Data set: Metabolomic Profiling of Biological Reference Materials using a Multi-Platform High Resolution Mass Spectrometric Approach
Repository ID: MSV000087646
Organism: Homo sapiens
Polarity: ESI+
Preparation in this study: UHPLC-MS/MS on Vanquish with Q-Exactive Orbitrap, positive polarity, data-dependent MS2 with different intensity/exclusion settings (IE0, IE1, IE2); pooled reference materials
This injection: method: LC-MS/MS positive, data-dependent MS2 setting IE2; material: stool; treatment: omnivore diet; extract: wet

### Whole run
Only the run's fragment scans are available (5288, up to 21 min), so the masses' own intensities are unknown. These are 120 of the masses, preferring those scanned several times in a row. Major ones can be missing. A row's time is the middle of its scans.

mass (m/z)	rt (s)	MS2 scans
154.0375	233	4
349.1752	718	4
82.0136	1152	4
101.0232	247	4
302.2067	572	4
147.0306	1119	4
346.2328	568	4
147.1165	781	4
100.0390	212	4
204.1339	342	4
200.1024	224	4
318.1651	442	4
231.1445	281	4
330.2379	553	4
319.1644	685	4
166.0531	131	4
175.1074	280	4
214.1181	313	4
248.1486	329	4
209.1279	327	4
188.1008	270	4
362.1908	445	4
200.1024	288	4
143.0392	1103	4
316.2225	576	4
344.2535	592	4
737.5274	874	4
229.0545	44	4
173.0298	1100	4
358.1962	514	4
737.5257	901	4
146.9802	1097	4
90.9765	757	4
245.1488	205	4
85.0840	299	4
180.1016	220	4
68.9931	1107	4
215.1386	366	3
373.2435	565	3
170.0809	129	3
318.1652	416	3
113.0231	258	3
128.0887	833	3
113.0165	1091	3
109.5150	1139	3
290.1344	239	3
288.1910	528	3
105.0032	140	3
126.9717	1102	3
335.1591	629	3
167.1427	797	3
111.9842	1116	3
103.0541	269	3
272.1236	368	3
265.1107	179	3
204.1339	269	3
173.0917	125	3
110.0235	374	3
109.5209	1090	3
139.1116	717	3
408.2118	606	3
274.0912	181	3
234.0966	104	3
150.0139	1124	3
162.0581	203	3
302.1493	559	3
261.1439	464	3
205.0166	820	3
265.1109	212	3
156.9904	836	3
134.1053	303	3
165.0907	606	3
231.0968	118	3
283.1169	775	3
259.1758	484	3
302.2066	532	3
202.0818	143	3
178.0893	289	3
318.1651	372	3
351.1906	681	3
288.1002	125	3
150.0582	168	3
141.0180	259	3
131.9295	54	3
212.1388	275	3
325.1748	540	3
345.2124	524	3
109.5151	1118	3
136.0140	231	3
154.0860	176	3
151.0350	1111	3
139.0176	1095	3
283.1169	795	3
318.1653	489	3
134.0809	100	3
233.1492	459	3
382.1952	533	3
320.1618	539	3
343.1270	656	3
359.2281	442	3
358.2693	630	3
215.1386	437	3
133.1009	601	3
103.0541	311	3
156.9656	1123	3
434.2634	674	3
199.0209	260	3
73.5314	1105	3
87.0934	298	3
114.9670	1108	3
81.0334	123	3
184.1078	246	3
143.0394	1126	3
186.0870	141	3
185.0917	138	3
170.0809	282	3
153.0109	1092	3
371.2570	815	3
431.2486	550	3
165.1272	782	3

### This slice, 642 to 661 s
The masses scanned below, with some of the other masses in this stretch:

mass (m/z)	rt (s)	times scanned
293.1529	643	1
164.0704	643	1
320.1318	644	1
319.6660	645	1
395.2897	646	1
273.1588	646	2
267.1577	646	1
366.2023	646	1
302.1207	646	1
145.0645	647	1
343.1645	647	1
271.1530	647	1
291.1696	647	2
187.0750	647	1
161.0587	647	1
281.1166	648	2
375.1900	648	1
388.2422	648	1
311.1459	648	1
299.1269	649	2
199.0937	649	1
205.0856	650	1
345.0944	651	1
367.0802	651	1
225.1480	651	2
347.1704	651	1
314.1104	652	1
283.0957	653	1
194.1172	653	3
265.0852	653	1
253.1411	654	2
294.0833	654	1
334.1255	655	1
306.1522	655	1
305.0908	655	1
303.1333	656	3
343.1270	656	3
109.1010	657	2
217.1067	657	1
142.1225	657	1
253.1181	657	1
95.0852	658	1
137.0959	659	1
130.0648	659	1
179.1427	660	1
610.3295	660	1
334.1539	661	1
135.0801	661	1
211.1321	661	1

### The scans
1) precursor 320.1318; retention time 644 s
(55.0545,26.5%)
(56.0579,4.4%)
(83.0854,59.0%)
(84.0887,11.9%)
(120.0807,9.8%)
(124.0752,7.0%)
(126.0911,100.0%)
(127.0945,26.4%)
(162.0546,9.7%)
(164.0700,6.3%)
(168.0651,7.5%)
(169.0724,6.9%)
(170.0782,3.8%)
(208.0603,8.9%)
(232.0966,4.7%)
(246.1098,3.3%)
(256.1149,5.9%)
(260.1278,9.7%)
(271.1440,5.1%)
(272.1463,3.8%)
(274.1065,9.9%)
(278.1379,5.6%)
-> Tentative formulas, best first: C17H22NO3S+ 0.16. Low-mass fragments fit 168.0651 C8H10NO3+, 126.0911 C7H12NO+, 124.0752 C7H10NO+, 120.0807 C8H10N+, 83.0854 C6H11+, 55.0545 C4H7+.

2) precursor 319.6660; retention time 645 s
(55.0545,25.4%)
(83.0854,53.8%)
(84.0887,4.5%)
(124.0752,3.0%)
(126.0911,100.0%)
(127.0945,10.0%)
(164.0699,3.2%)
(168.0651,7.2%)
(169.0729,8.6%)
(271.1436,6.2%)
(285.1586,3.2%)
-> Low-mass fragments fit 83.0854 C6H11+, 55.0545 C4H7+.

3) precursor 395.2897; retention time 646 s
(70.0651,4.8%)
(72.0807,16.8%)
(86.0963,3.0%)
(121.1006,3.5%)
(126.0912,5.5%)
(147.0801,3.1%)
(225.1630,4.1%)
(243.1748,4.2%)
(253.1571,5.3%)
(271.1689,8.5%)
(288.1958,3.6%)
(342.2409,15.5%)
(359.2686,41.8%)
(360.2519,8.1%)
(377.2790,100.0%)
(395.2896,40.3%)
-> C22H39N2O4+; most likely C22H38N2O4 as [M+H]+. No structure assigned.
Peak formulas, by exact mass: 70.0651: C4H8N+ | 72.0807: C4H10N+ | 126.0912: C7H12NO+ | 359.2686: C22H35N2O2+ (2 H2O lost) | 360.2519: C22H34NO3+ (H2O + NH3 lost) | 377.2790: C22H37N2O3+ (H2O lost) | 395.2896: C22H39N2O4+ (precursor)

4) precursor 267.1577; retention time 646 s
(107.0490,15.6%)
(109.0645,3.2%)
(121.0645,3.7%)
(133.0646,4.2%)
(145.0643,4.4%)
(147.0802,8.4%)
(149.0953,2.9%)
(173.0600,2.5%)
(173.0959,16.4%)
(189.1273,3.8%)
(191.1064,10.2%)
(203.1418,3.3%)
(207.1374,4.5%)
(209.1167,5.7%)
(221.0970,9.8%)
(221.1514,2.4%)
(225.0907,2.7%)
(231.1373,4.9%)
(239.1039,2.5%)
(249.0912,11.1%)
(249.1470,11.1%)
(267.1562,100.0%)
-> Neutral losses: H2O to 249.1470, 2 H2O to 231.1373, C2H4O2 to 207.1374, CH2O2 + H2O to 203.1418. Low-mass fragments fit 121.0645 C8H9O+, 109.0645 C7H9O+, 107.0490 C7H7O+.

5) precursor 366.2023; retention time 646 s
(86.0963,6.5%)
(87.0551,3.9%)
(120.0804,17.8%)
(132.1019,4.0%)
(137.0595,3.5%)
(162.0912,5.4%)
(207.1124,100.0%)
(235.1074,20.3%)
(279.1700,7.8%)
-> C18H28N3O5+; most likely C18H27N3O5 as [M+H]+. No structure assigned. Likely class: Polypeptides.
Peak formulas, by exact mass: 86.0963: C5H12N+ | 120.0804: C8H10N+ | 162.0912: C10H12NO+ | 207.1124: C11H15N2O2+ | 235.1074: C12H15N2O3+ | 279.1700: C15H23N2O3+ (C3H5NO2 lost)
Candidates for C18H27N3O5 [M+H]+, with the chance of each: Ser-Phe-Leu, CC(C)CC(NC(=O)C(Cc1ccccc1)NC(=O)C(N)CO)C(=O)O 0.20 | Ser-Phe-Ile, CCC(C)C(NC(=O)C(Cc1ccccc1)NC(=O)C(N)CO)C(=O)O 0.14 | other 0.66

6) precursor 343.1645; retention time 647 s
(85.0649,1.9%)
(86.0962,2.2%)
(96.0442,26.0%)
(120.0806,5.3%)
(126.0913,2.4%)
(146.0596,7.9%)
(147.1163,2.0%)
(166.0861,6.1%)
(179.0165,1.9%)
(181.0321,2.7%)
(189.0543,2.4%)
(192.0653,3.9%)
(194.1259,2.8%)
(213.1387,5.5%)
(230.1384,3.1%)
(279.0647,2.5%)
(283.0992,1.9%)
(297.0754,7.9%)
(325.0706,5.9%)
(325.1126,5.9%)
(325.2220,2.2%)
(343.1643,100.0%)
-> Low-mass fragments fit 166.0861 C9H12NO2+, 147.1163 C11H15+, 126.0913 C7H12NO+, 120.0806 C8H10N+, 96.0442 C5H6NO+, 86.0962 C5H12N+, 85.0649 C5H9O+. Possible markers: 120.0806 (phenylalanine immonium).

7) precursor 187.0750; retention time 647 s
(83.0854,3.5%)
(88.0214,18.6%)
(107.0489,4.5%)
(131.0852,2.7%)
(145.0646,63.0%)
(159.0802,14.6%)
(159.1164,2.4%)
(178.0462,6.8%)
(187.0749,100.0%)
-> Composition C12H11O2+; not identified further.
Peak formulas, by exact mass: 107.0489: C7H7O+ (C5H4O lost) | 131.0852: C10H11+ (C2O2 lost) | 145.0646: C10H9O+ (C2H2O lost) | 159.0802: C11H11O+ (CO lost) | 187.0749: C12H11O2+ (precursor)

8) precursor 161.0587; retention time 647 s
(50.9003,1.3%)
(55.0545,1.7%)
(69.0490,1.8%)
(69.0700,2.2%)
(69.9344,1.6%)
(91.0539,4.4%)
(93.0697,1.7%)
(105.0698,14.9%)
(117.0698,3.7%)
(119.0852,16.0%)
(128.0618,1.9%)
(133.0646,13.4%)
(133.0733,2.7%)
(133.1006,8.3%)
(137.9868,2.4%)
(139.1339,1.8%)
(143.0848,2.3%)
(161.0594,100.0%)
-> Composition C10H9O2+; not identified further.

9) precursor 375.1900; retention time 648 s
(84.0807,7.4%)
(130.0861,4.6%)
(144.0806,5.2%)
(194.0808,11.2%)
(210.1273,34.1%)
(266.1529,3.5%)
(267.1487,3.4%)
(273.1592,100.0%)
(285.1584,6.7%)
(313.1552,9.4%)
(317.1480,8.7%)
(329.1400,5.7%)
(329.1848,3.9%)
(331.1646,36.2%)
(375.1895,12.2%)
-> Tentative composition C20H27N2O5+.
Peak formulas, by exact mass: 84.0807: C5H10N+ | 130.0861: C6H12NO2+ | 144.0806: C10H10N+ | 194.0808: C10H12NO3+ | 210.1273: C15H16N+ | 273.1592: C16H21N2O2+ | 285.1584: C17H21N2O2+ (C3H6O3 lost) | 313.1552: C18H21N2O3+ (C2H6O2 lost) | 317.1480: C17H21N2O4+ (C3H6O lost) | 331.1646: C18H23N2O4+ (C2H4O lost) | 375.1895: C20H27N2O5+ (precursor)

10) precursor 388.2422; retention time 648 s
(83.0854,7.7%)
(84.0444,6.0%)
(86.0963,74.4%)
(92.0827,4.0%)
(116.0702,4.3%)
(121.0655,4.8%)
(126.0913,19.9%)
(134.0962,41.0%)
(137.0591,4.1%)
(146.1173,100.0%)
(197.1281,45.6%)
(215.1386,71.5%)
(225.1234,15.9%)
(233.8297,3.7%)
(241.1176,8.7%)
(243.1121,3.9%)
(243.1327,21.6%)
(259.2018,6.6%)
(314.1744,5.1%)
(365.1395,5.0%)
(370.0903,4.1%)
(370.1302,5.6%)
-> Low-mass fragments fit 146.1173 C7H16NO2+, 134.0962 C9H12N+, 126.0913 C7H12NO+, 86.0963 C5H12N+, 84.0444 C4H6NO+, 83.0854 C6H11+. Possible markers: 86.0963 (leucine or isoleucine immonium).

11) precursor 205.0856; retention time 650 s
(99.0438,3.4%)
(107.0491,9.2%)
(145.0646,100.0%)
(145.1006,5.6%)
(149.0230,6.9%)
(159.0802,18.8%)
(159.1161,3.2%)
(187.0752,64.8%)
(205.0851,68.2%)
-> Composition C12H13O3+; not identified further.
Peak formulas, by exact mass: 107.0491: C7H7O+ (C5H6O2 lost) | 145.0646: C10H9O+ (C2H4O2 lost) | 149.0230: C8H5O3+ (C4H8 lost) | 159.0802: C11H11O+ (CH2O2 lost) | 187.0752: C12H11O2+ (H2O lost) | 205.0851: C12H13O3+ (precursor)

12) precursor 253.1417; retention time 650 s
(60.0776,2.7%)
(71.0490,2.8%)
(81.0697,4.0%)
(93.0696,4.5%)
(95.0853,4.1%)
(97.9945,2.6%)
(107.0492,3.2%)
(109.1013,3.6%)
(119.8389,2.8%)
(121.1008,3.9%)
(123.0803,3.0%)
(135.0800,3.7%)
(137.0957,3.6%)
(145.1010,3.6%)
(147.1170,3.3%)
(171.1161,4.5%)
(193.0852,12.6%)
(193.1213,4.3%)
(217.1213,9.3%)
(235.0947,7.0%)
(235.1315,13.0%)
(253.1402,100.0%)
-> Neutral losses: H2O to 235.1315, 2 H2O to 217.1213, C2H4O2 to 193.1213, C5H8O4 to 121.1008. Low-mass fragments fit 147.1170 C11H15+, 145.1010 C11H13+, 137.0957 C9H13O+, 135.0800 C9H11O+, 123.0803 C8H11O+, 121.1008 C9H13+, 109.1013 C8H13+, 107.0492 C7H7O+, 95.0853 C7H11+, 93.0696 C7H9+, 81.0697 C6H9+, 71.0490 C4H7O+.

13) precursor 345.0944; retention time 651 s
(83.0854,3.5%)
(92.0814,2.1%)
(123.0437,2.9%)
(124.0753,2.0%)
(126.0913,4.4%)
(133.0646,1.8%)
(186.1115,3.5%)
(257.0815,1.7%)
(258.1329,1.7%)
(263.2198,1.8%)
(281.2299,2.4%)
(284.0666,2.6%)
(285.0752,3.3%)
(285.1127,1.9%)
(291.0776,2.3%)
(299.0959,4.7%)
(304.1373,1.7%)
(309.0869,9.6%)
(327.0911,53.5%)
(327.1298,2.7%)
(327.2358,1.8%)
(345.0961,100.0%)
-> Low-mass fragments fit 126.0913 C7H12NO+, 123.0437 C7H7O2+, 83.0854 C6H11+.

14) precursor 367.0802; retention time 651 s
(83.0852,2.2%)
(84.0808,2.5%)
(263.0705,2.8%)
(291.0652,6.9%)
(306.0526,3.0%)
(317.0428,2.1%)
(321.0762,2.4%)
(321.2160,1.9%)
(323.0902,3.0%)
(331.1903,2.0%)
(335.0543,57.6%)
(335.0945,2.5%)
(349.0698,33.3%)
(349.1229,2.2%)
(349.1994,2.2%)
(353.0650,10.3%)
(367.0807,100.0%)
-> Composition C20H15O7+; not identified further.
Peak formulas, by exact mass: 263.0705: C17H11O3+ | 291.0652: C18H11O4+ (C2H4O3 lost) | 321.0762: C19H13O5+ (CH2O2 lost) | 323.0902: C19H15O5+ (CO2 lost) | 335.0543: C19H11O6+ (CH4O lost) | 349.0698: C20H13O6+ (H2O lost) | 353.0650: C19H13O7+ (CH2 lost) | 367.0807: C20H15O7+ (precursor)

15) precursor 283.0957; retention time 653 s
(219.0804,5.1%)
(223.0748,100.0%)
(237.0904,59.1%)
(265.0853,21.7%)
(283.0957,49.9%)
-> Composition C17H15O4+; not identified further.
Peak formulas, by exact mass: 219.0804: C16H11O+ (CH2O2 + H2O lost) | 223.0748: C15H11O2+ (C2H4O2 lost) | 237.0904: C16H13O2+ (CH2O2 lost) | 265.0853: C17H13O3+ (H2O lost) | 283.0957: C17H15O4+ (precursor)

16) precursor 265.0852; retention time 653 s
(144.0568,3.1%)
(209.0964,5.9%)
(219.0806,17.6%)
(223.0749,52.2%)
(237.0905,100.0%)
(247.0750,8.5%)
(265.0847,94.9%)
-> Composition C17H13O3+; not identified further. Likely class: Naphthalenes.
Peak formulas, by exact mass: 209.0964: C15H13O+ (C2O2 lost) | 219.0806: C16H11O+ (CH2O2 lost) | 223.0749: C15H11O2+ (C2H2O lost) | 237.0905: C16H13O2+ (CO lost) | 247.0750: C17H11O2+ (H2O lost) | 265.0847: C17H13O3+ (precursor)

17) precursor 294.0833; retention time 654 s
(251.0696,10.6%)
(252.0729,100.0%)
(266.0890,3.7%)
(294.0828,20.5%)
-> Neutral losses: C2H2O to 252.0729.

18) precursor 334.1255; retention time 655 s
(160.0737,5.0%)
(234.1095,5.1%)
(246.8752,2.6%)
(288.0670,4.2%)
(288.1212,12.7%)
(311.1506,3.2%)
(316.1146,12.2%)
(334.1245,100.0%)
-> Composition C15H21NNaO6+; not identified further.

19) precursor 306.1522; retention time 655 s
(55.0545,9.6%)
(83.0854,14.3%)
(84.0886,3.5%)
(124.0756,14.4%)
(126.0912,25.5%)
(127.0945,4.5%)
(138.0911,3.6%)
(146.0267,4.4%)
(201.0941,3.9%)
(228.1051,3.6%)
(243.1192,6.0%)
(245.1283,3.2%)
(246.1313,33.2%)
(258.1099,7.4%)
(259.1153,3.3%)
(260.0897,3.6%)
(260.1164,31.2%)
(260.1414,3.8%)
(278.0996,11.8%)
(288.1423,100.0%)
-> Neutral losses: H2O to 288.1423, C2H4O2 to 246.1313. Low-mass fragments fit 126.0912 C7H12NO+, 124.0756 C7H10NO+, 83.0854 C6H11+, 55.0545 C4H7+.

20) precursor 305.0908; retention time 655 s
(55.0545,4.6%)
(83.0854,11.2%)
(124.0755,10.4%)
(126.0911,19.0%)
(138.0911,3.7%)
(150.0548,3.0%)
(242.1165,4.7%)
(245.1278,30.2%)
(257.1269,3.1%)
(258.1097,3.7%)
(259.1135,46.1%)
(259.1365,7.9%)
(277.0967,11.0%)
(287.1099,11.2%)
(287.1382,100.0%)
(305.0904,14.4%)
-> Neutral losses: CO to 277.0967. Low-mass fragments fit 126.0911 C7H12NO+, 124.0755 C7H10NO+, 83.0854 C6H11+.

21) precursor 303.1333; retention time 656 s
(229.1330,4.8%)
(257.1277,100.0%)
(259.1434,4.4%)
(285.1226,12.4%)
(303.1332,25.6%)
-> Composition C16H19N2O4+; not identified further.
Peak formulas, by exact mass: 229.1330: C14H17N2O+ (C2H2O3 lost) | 257.1277: C15H17N2O2+ (CH2O2 lost) | 259.1434: C15H19N2O2+ (CO2 lost) | 285.1226: C16H17N2O3+ (H2O lost) | 303.1332: C16H19N2O4+ (precursor)

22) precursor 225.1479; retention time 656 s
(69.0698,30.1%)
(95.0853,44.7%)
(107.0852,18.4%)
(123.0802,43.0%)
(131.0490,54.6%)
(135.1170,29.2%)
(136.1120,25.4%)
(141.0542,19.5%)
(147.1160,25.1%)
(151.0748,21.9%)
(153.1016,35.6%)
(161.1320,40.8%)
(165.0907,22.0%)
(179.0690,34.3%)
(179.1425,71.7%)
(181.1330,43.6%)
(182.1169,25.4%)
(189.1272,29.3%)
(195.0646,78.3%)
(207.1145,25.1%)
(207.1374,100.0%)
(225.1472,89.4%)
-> Composition C13H21O3+; not identified further.
Peak formulas, by exact mass: 69.0698: C5H9+ | 95.0853: C7H11+ | 107.0852: C8H11+ | 123.0802: C8H11O+ | 135.1170: C10H15+ (C3H6O3 lost) | 141.0542: C7H9O3+ (C6H12 lost) | 147.1160: C11H15+ (C2H6O3 lost) | 151.0748: C9H11O2+ (C4H10O lost) | 161.1320: C12H17+ (CH2O2 + H2O lost) | 165.0907: C10H13O2+ (C3H8O lost) | 179.1425: C12H19O+ (CH2O2 lost) | 189.1272: C13H17O+ (2 H2O lost) | 207.1374: C13H19O2+ (H2O lost) | 225.1472: C13H21O3+ (precursor)
Candidates for C13H20O3 [M+H]+, with the chance of each: Cadopherone A, CCC(C)C1=C2C(=O)OC(C)C(C)C2CO1 0.14 | Cadopherone D, CCC(C)C1=C2C(=O)OCC2C(C)C(C)O1 0.13 | other 0.73

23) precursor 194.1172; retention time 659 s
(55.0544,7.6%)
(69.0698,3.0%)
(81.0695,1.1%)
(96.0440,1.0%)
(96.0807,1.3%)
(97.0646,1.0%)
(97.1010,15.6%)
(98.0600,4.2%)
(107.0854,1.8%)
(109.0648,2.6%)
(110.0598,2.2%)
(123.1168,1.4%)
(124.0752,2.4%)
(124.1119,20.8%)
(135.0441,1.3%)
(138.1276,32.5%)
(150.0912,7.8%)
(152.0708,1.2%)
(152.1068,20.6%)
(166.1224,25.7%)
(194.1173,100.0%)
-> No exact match. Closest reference: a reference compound, CC1(C)C2CCC1(C(=O)O)C(=O)C2 ([M+H-H2O]+ 165.0910), shifted by +29.0265 (+CH3N). Ion formula C11H16NO2+. The formula is firmer than the structure.
Peak formulas, by exact mass: 55.0544: C4H7+ | 69.0698: C5H9+ | 81.0695: C6H9+ | 96.0807: C6H10N+ (C5H6O2 lost) | 97.0646: C6H9O+ (C5H7NO lost) | 97.1010: C7H13+ (C4H3NO2 lost) | 98.0600: C5H8NO+ (C6H8O lost) | 107.0854: C8H11+ (C3H5NO2 lost) | 109.0648: C7H9O+ (C4H7NO lost) | 110.0598: C6H8NO+ (C5H8O lost) | 124.0752: C7H10NO+ (C4H6O lost) | 124.1119: C8H14N+ (C3H2O2 lost) | 138.1276: C9H16N+ (C2O2 lost) | 150.0912: C9H12NO+ (C2H4O lost) | 152.0708: C8H10NO2+ (C3H6 lost) | 152.1068: C9H14NO+ (C2H2O lost) | 166.1224: C10H16NO+ (CO lost) | 194.1173: C11H16NO2+ (precursor)

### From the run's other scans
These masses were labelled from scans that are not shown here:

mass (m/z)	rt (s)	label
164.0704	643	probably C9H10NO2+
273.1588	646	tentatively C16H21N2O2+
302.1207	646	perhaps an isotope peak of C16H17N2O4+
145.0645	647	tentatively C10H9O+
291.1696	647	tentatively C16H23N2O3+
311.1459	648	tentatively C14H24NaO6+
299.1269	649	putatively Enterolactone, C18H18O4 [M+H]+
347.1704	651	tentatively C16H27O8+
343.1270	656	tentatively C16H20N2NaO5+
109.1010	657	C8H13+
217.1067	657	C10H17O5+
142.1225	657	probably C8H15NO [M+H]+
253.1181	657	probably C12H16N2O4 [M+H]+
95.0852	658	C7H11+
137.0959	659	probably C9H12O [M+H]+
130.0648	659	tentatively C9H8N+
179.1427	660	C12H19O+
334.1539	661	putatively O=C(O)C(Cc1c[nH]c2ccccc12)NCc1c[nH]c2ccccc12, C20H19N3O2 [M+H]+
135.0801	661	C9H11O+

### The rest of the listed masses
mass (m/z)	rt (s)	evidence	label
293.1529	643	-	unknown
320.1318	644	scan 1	unknown
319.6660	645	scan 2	unknown
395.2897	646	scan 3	probably C22H38N2O4 [M+H]+
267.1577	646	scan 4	unknown
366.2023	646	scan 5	probably C18H27N3O5 [M+H]+
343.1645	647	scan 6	unknown
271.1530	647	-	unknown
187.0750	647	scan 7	C12H11O2+
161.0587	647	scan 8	probably C10H9O2+
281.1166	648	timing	probably [M+H-H2O]+ of the molecule that gives 299.1269 (putatively Enterolactone)
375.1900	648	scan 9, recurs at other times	tentatively C20H27N2O5+ (perhaps background, or a peak's tail)
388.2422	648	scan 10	unknown
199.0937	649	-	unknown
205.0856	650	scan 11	C12H13O3+
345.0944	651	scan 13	unknown
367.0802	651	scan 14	C20H15O7+
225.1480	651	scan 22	C13H21O3+
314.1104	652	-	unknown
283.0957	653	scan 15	C17H15O4+
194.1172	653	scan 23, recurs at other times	C11H16NO2+ (perhaps background, or a peak's tail)
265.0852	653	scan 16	C17H13O3+
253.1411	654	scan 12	unknown
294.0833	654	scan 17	unknown
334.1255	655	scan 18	probably C15H21NNaO6+
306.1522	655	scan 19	unknown
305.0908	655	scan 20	unknown
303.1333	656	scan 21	C16H19N2O4+
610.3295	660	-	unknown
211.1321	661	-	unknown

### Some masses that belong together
- At 649 s, 2 masses probably come from one molecule, putatively Enterolactone (C18H18O4): 299.1269 [M+H]+ and 281.1166 [M+H-H2O]+.